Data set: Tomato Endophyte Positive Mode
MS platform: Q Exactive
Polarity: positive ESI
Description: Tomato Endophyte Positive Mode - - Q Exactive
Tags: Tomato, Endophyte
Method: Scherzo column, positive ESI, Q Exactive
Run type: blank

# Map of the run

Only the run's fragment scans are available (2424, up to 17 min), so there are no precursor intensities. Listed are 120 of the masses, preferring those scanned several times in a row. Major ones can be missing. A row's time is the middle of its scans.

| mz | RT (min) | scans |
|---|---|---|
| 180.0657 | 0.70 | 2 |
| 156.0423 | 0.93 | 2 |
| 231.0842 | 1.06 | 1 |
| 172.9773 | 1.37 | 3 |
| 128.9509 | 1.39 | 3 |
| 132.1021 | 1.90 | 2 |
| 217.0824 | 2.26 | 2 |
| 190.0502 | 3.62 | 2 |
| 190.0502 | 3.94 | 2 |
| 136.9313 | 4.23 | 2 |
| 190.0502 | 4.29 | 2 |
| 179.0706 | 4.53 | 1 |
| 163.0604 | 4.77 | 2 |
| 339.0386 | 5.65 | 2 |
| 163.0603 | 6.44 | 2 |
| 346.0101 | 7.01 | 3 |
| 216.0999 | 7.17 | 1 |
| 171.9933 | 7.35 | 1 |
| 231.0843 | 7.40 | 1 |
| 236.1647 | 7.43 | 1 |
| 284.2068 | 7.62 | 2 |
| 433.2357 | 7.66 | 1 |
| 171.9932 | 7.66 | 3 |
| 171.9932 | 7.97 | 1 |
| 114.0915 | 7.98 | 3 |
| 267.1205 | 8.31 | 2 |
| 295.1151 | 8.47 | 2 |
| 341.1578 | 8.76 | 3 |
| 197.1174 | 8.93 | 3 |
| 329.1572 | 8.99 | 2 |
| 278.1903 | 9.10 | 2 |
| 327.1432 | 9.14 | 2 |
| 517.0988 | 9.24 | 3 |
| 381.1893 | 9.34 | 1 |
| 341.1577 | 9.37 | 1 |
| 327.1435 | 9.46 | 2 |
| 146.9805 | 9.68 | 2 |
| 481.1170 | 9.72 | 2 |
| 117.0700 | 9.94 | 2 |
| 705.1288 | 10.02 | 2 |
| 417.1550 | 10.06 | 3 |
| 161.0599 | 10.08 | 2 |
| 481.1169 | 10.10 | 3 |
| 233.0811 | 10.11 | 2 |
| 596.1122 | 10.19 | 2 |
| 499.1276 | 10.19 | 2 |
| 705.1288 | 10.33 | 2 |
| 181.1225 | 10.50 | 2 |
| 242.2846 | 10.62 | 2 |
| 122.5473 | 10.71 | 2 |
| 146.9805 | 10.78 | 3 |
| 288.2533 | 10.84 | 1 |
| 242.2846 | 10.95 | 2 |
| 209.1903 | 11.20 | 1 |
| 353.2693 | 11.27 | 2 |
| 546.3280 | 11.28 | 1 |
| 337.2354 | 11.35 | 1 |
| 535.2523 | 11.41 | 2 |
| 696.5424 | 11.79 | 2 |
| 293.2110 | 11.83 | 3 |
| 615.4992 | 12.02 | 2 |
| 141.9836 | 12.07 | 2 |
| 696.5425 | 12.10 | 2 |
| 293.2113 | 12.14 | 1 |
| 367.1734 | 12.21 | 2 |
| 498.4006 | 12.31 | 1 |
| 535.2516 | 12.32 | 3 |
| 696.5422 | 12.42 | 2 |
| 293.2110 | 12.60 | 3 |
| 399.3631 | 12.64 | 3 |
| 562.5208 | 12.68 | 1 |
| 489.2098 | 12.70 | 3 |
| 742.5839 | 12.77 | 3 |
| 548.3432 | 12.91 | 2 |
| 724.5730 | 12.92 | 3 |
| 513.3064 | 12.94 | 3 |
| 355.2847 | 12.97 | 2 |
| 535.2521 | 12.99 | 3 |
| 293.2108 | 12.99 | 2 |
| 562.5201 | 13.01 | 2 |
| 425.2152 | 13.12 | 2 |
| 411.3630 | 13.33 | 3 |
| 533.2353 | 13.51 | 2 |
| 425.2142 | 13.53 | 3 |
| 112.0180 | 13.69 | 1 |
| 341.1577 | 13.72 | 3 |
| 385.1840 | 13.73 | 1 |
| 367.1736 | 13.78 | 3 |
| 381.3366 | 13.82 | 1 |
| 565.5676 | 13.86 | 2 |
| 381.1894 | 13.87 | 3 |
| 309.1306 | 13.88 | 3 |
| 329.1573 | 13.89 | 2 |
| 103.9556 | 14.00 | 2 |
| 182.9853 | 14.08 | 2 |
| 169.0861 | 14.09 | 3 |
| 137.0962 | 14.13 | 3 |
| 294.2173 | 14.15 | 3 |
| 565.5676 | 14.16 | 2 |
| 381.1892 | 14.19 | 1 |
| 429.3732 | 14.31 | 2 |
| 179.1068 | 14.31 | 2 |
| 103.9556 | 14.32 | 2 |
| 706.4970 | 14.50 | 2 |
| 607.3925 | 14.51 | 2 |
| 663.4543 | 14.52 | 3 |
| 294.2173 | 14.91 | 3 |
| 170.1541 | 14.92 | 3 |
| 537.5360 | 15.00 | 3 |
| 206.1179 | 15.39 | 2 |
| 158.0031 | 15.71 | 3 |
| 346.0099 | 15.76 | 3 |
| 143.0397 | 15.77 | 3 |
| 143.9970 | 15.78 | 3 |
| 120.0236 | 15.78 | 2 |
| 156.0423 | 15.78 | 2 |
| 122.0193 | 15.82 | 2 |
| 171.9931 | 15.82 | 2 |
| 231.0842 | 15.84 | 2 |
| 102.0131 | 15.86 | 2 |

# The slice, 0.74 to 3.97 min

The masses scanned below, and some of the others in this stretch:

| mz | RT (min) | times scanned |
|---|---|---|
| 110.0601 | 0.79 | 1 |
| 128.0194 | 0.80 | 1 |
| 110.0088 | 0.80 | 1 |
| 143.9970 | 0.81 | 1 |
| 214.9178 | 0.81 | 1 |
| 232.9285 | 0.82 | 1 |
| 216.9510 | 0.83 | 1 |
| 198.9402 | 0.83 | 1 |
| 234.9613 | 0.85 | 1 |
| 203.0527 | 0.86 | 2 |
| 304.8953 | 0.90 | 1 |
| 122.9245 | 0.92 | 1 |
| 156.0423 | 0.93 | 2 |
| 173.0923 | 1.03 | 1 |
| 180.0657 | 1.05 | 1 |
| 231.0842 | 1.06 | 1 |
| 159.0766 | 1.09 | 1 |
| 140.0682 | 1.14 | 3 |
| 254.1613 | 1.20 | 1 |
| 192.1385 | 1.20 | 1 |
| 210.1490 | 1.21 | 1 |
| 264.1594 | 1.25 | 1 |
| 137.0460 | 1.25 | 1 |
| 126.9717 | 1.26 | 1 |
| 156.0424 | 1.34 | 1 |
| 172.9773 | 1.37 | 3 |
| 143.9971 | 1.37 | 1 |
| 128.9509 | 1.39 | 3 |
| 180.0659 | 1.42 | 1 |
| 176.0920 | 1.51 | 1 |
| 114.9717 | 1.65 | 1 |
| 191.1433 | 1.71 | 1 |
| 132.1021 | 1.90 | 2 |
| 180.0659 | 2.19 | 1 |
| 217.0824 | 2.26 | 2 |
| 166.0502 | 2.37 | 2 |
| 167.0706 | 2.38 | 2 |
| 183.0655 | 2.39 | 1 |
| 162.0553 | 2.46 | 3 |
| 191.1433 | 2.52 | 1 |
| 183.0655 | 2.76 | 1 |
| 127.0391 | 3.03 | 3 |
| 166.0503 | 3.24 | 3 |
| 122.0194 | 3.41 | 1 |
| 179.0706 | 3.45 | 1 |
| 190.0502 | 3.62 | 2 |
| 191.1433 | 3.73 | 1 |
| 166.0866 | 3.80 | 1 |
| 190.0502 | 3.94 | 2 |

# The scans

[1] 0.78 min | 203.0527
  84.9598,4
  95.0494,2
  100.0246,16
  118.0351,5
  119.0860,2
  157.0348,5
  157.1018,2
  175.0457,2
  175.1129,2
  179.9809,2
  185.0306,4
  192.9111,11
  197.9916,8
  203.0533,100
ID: Tentative composition C6H12NaO6+. This spectrum alone may not be enough to confirm it.

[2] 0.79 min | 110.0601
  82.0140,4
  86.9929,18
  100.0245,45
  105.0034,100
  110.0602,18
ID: Composition C6H8NO+; not identified further. A better scan would help confirm this. Much of the strong signal is not assigned to this ion.

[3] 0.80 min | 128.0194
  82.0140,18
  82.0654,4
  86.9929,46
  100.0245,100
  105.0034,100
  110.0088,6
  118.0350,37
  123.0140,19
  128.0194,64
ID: Reads as magnesium adduct ion (MgC3H6NO3+).

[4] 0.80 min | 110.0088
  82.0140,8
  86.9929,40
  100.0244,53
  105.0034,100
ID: Reads as magnesium adduct ion (MgC3H4NO2+).

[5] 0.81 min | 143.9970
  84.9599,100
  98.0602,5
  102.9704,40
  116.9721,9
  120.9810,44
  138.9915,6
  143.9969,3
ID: Reads as calcium adduct ion (CaC4H5N2Na+).

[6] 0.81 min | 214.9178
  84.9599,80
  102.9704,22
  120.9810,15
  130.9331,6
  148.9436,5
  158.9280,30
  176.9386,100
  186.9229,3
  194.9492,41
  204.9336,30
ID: Reads as inorganic or metal-containing ion.

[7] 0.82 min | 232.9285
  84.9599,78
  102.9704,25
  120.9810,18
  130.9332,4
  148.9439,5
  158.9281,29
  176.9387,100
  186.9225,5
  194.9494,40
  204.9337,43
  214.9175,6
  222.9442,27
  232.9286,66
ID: Reads as inorganic or metal-containing ion.

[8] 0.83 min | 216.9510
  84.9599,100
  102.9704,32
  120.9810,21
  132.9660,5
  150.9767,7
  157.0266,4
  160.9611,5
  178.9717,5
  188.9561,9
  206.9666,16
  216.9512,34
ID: Reads as inorganic or metal-containing ion.

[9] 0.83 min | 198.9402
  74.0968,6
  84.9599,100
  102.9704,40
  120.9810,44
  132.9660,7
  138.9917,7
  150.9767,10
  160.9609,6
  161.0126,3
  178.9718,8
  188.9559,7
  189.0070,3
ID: Reads as inorganic or metal-containing ion.

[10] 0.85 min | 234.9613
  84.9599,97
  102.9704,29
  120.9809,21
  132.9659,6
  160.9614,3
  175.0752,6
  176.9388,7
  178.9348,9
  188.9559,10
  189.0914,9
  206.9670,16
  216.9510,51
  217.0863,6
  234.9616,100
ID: Reads as inorganic or metal-containing ion.

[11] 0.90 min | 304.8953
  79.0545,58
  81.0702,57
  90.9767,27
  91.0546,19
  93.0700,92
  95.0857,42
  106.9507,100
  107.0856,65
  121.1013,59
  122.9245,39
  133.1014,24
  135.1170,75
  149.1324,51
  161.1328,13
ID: Reads as inorganic or metal-containing ion. A better scan would help confirm this.

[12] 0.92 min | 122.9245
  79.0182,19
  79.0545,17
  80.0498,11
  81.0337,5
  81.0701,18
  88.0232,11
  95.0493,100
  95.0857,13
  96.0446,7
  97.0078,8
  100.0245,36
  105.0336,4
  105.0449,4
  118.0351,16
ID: No annotation.

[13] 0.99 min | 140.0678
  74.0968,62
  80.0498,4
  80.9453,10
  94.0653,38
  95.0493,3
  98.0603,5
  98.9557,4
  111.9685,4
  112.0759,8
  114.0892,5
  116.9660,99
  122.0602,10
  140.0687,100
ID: Reads as inorganic or metal-containing ion. A better scan would help confirm this.

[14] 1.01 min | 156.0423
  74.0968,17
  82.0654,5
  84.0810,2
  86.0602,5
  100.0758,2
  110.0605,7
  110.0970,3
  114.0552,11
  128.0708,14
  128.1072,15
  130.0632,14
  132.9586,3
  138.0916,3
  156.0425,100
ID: Tentative composition C5H11KNO2+. Another ion of the same compound would help confirm this.

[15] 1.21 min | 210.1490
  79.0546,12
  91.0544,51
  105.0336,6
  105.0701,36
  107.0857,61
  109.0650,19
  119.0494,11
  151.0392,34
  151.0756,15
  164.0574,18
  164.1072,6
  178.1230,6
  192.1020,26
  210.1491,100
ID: Composition C12H20NO2+; not identified further.
Peak formulas, by exact mass: m/z 79.0546 C6H7+; m/z 91.0544 C7H7+; m/z 105.0336 C7H5O+; m/z 105.0701 C8H9+; m/z 107.0857 C8H11+; m/z 109.0650 C7H9O+; m/z 151.0756 C9H11O2+ (loss of C3H9N); m/z 164.1072 C10H14NO+ (loss of C2H6O); m/z 178.1230 C11H16NO+ (loss of CH4O); m/z 210.1491 precursor

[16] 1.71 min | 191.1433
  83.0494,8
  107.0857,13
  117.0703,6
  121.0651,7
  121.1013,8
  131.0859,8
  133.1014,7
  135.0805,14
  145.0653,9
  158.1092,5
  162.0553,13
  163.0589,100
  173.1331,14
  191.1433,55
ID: Composition C13H19O+; not identified further.

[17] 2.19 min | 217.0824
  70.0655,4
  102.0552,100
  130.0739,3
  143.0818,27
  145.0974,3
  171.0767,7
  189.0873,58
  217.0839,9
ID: C8H13N2O5+; most likely C8H12N2O5 as [M+H]+. No structure assigned. Likely class: Carboxylic acids and derivatives.
Chance of each structure: 2-[4-(carboxymethyl)-3-oxopiperazin-1-yl]acetic acid, O=C(O)CN1CCN(CC(=O)O)C(=O)C1 as [M+H]+, p=22%; Ethylenediaminetriacetic acid, O=C(O)CNCCN(CC(=O)O)CC(=O)O as [M+H-H2O]+, p=11%; other, p=67%
Peak formulas, by exact mass: m/z 102.0552 C4H8NO2+; m/z 143.0818 C6H11N2O2+ (loss of C2H2O3); m/z 171.0767 C7H11N2O3+ (loss of CH2O2); m/z 189.0873 C7H13N2O4+ (loss of CO); m/z 217.0839 precursor

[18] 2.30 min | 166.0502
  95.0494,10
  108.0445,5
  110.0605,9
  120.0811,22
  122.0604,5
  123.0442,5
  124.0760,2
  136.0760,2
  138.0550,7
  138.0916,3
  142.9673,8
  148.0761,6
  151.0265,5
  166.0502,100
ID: C8H8NO3+; most likely C8H7NO3 as [M+H]+. No structure assigned.
Chance of each structure for C8H7NO3 [M+H]+: Coixol, COc1ccc2nc(O)oc2c1, p=45%; 5-methoxy-3H-1,3-benzoxazol-2-one, COc1ccc2oc(=O)[nH]c2c1, p=11%; other, p=44%
Peak formulas, by exact mass: m/z 95.0494 C6H7O+ (loss of C2HNO2); m/z 108.0445 C6H6NO+ (loss of C2H2O2); m/z 110.0605 C6H8NO+ (loss of C2O2); m/z 122.0604 C7H8NO+ (loss of CO2); m/z 123.0442 C7H7O2+ (loss of HNCO); m/z 138.0550 C7H8NO2+ (loss of CO); m/z 151.0265 C7H5NO3+•; m/z 166.0502 precursor

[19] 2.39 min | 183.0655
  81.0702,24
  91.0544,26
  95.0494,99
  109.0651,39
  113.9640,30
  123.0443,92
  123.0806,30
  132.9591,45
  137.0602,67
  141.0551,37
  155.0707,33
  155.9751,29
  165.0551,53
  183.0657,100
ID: Composition C9H11O4+; not identified further.
Peak formulas, by exact mass: m/z 81.0702 C6H9+; m/z 91.0544 C7H7+ (loss of C2H4O4); m/z 95.0494 C6H7O+ (loss of C3H4O3); m/z 109.0651 C7H9O+ (loss of C2H2O3); m/z 123.0443 C7H7O2+ (loss of C2H4O2); m/z 137.0602 C8H9O2+ (loss of CH2O2); m/z 141.0551 C7H9O3+ (loss of C2H2O); m/z 155.0707 C8H11O3+ (loss of CO); m/z 165.0551 C9H9O3+ (loss of H2O); m/z 183.0657 precursor

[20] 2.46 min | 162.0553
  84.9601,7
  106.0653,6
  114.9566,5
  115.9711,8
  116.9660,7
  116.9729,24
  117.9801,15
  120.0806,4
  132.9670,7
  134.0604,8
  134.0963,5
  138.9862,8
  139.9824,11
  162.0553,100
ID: Tentative composition C9H8NO2+. Possibly formed in the source.

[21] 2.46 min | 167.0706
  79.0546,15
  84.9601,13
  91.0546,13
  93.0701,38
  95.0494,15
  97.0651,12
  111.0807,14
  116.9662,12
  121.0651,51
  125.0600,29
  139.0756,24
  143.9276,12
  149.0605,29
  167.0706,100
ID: Composition C9H11O3+; not identified further.
Peak formulas, by exact mass: m/z 79.0546 C6H7+ (loss of C3H4O3); m/z 91.0546 C7H7+ (loss of C2H4O3); m/z 93.0701 C7H9+ (loss of C2H2O3); m/z 95.0494 C6H7O+ (loss of C3H4O2); m/z 97.0651 C6H9O+ (loss of C3H2O2); m/z 111.0807 C7H11O+ (loss of C2O2); m/z 121.0651 C8H9O+ (loss of CH2O2); m/z 125.0600 C7H9O2+ (loss of C2H2O); m/z 139.0756 C8H11O2+ (loss of CO); m/z 149.0605 C9H9O2+ (loss of H2O); m/z 167.0706 precursor

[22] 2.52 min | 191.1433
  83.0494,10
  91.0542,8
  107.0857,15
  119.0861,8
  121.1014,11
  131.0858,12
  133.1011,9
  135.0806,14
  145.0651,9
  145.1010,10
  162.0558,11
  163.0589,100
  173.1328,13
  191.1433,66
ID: Composition C13H19O+; not identified further.

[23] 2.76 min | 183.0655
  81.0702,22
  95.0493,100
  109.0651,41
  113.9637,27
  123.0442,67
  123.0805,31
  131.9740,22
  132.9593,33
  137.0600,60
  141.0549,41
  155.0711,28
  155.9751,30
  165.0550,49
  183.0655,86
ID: Composition C9H11O4+; not identified further.
Peak formulas, by exact mass: m/z 81.0702 C6H9+; m/z 95.0493 C6H7O+ (loss of C3H4O3); m/z 109.0651 C7H9O+ (loss of C2H2O3); m/z 123.0442 C7H7O2+ (loss of C2H4O2); m/z 137.0600 C8H9O2+ (loss of CH2O2); m/z 141.0549 C7H9O3+ (loss of C2H2O); m/z 155.0711 C8H11O3+ (loss of CO); m/z 165.0550 C9H9O3+ (loss of H2O); m/z 183.0655 precursor

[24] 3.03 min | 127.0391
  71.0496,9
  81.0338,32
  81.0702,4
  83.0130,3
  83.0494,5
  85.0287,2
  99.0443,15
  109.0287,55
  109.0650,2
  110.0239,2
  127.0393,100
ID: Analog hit: 3,4-dihydroxyphenylglycol | OCC(O)c1ccc(O)c(O)c1 | [M+H-H2O]+ | delta -26.0157 | -C2H2. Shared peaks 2, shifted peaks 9. Ion formula C6H7O3+. Treat the relationship as a lead only.
Peak formulas, by exact mass: m/z 71.0496 C4H7O+ (loss of C2O2); m/z 81.0338 C5H5O+ (loss of CH2O2); m/z 83.0130 C4H3O2+ (loss of C2H4O); m/z 83.0494 C5H7O+ (loss of CO2); m/z 85.0287 C4H5O2+ (loss of C2H2O); m/z 99.0443 C5H7O2+ (loss of CO); m/z 109.0287 C6H5O2+ (loss of H2O); m/z 127.0393 precursor

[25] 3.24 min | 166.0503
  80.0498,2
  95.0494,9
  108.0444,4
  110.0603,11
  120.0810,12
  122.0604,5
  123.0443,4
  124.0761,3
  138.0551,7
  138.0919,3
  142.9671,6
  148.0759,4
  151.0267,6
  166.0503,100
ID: C8H8NO3+; most likely C8H7NO3 as [M+H]+. No structure assigned.
Chance of each structure for C8H7NO3 [M+H]+: Coixol, COc1ccc2nc(O)oc2c1, p=45%; 5-methoxy-3H-1,3-benzoxazol-2-one, COc1ccc2oc(=O)[nH]c2c1, p=11%; other, p=44%
Peak formulas, by exact mass: m/z 80.0498 C5H6N+ (loss of C3H2O3); m/z 95.0494 C6H7O+ (loss of C2HNO2); m/z 108.0444 C6H6NO+ (loss of C2H2O2); m/z 110.0603 C6H8NO+ (loss of C2O2); m/z 122.0604 C7H8NO+ (loss of CO2); m/z 123.0443 C7H7O2+ (loss of HNCO); m/z 138.0551 C7H8NO2+ (loss of CO); m/z 151.0267 C7H5NO3+•; m/z 166.0503 precursor

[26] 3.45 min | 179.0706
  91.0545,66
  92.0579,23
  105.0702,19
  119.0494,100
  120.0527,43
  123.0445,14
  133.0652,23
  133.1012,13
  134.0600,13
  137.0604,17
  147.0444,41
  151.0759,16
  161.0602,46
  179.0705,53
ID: C10H11O3+; most likely C10H10O3 as [M+H]+. No structure assigned.
Chance of each structure for C10H10O3 [M+H]+: Coniferyl aldehyde, COc1cc(C=CC=O)ccc1O, p=11%; other, p=89%
Peak formulas, by exact mass: m/z 91.0545 C7H7+ (loss of C3H4O3); m/z 105.0702 C8H9+ (loss of C2H2O3); m/z 119.0494 C8H7O+ (loss of C2H4O2); m/z 123.0445 C7H7O2+ (loss of C3H4O); m/z 133.0652 C9H9O+ (loss of CH2O2); m/z 137.0604 C8H9O2+ (loss of C2H2O); m/z 147.0444 C9H7O2+ (loss of CH4O); m/z 151.0759 C9H11O2+ (loss of CO); m/z 161.0602 C10H9O2+ (loss of H2O); m/z 179.0705 precursor

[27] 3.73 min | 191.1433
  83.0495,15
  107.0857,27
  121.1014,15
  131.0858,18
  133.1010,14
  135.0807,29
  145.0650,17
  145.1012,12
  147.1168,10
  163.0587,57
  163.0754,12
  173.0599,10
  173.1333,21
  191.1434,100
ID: Composition C13H19O+; not identified further.
Peak formulas, by exact mass: m/z 83.0495 C5H7O+; m/z 107.0857 C8H11+ (loss of C5H8O); m/z 121.1014 C9H13+ (loss of C4H6O); m/z 131.0858 C10H11+ (loss of C3H8O); m/z 133.1010 C10H13+ (loss of C3H6O); m/z 135.0807 C9H11O+ (loss of C4H8); m/z 145.1012 C11H13+ (loss of C2H6O); m/z 147.1168 C11H15+ (loss of C2H4O); m/z 173.1333 C13H17+ (loss of H2O); m/z 191.1434 precursor

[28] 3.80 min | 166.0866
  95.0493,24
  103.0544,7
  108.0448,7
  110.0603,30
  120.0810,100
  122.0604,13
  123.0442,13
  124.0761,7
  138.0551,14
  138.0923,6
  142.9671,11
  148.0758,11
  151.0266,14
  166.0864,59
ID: Composition C9H12NO2+; not identified further.
Peak formulas, by exact mass: m/z 95.0493 C6H7O+ (loss of C3H5NO); m/z 103.0544 C8H7+ (loss of CH5NO2); m/z 108.0448 C6H6NO+ (loss of C3H6O); m/z 110.0603 C6H8NO+ (loss of C3H4O); m/z 120.0810 C8H10N+ (loss of CH2O2); m/z 122.0604 C7H8NO+ (loss of C2H4O); m/z 123.0442 C7H7O2+ (loss of C2H5N); m/z 124.0761 C7H10NO+ (loss of C2H2O); m/z 138.0551 C7H8NO2+ (loss of C2H4); m/z 138.0923 C8H12NO+ (loss of CO); m/z 148.0758 C9H10NO+ (loss of H2O); m/z 166.0864 precursor

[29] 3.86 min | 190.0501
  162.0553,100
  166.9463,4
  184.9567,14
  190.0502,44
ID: C10H8NO3+; most likely C10H7NO3 as [M+H]+. No structure assigned.
Chance of each structure for C10H7NO3 [M+H]+: Kynurenic acid, O=C(O)c1cc(=O)c2ccccc2[nH]1, p=39%; 8-hydroxy-2-quinolinecarboxylic acid, O=C(O)c1ccc2cccc(O)c2n1, p=6%; other, p=55%
Peak formulas, by exact mass: m/z 162.0553 C9H8NO2+ (loss of CO); m/z 190.0502 precursor

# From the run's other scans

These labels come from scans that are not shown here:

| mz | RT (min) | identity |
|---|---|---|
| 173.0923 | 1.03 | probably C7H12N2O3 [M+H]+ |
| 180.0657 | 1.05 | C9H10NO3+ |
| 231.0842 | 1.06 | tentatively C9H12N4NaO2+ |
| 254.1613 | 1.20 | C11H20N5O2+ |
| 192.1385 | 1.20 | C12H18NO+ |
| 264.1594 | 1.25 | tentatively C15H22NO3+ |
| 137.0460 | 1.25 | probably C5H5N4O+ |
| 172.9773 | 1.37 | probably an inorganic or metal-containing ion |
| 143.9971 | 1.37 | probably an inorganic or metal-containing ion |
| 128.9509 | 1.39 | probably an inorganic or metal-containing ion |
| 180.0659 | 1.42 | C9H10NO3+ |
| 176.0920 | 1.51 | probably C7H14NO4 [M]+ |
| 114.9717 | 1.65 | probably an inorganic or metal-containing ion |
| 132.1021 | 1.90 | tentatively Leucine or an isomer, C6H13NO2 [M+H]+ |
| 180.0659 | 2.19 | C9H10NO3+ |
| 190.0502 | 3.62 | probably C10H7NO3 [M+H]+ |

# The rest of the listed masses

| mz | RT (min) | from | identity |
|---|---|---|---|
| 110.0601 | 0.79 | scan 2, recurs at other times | probably C6H8NO+ (the spectrum may be mixed) (perhaps background, or a peak's tail) |
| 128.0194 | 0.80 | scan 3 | probably a magnesium adduct ion |
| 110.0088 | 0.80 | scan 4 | probably a magnesium adduct ion |
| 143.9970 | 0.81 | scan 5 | probably a calcium adduct ion |
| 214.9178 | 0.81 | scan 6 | probably an inorganic or metal-containing ion |
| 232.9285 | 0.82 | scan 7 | probably an inorganic or metal-containing ion |
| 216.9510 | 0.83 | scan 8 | probably an inorganic or metal-containing ion |
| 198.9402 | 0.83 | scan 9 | probably an inorganic or metal-containing ion |
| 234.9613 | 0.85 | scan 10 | probably an inorganic or metal-containing ion |
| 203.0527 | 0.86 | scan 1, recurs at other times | tentatively C6H12NaO6+ (perhaps background, or a peak's tail) |
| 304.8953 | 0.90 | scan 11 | probably an inorganic or metal-containing ion |
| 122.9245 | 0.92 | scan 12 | unknown |
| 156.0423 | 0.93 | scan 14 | tentatively C5H11KNO2+ |
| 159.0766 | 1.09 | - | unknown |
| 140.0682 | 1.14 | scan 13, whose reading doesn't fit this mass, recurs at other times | unknown (perhaps background, or a peak's tail) |
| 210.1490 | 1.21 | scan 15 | C12H20NO2+ |
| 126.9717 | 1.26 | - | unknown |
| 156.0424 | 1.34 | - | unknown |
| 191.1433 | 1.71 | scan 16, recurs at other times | probably C13H19O+ (perhaps background, or a peak's tail) |
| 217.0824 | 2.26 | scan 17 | probably C8H12N2O5 [M+H]+ |
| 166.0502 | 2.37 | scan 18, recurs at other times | probably C8H7NO3 [M+H]+ (perhaps background, or a peak's tail) |
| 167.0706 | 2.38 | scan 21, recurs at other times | C9H11O3+ (perhaps background, or a peak's tail) |
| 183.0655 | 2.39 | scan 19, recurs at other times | C9H11O4+ (perhaps background, or a peak's tail) |
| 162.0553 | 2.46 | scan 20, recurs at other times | tentatively C9H8NO2+ (perhaps background, or a peak's tail) |
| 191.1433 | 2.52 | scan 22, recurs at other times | probably C13H19O+ (perhaps background, or a peak's tail) |
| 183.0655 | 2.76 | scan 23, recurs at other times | C9H11O4+ (perhaps background, or a peak's tail) |
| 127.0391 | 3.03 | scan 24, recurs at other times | C6H7O3+ (perhaps background, or a peak's tail) |
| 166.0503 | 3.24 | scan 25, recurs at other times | probably C8H7NO3 [M+H]+ (perhaps background, or a peak's tail) |
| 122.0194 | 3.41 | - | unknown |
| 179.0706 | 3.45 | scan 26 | probably C10H10O3 [M+H]+ |
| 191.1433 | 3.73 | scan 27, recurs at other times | C13H19O+ (perhaps background, or a peak's tail) |
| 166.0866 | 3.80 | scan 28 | C9H12NO2+ |
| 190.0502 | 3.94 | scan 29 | probably C10H7NO3 [M+H]+ |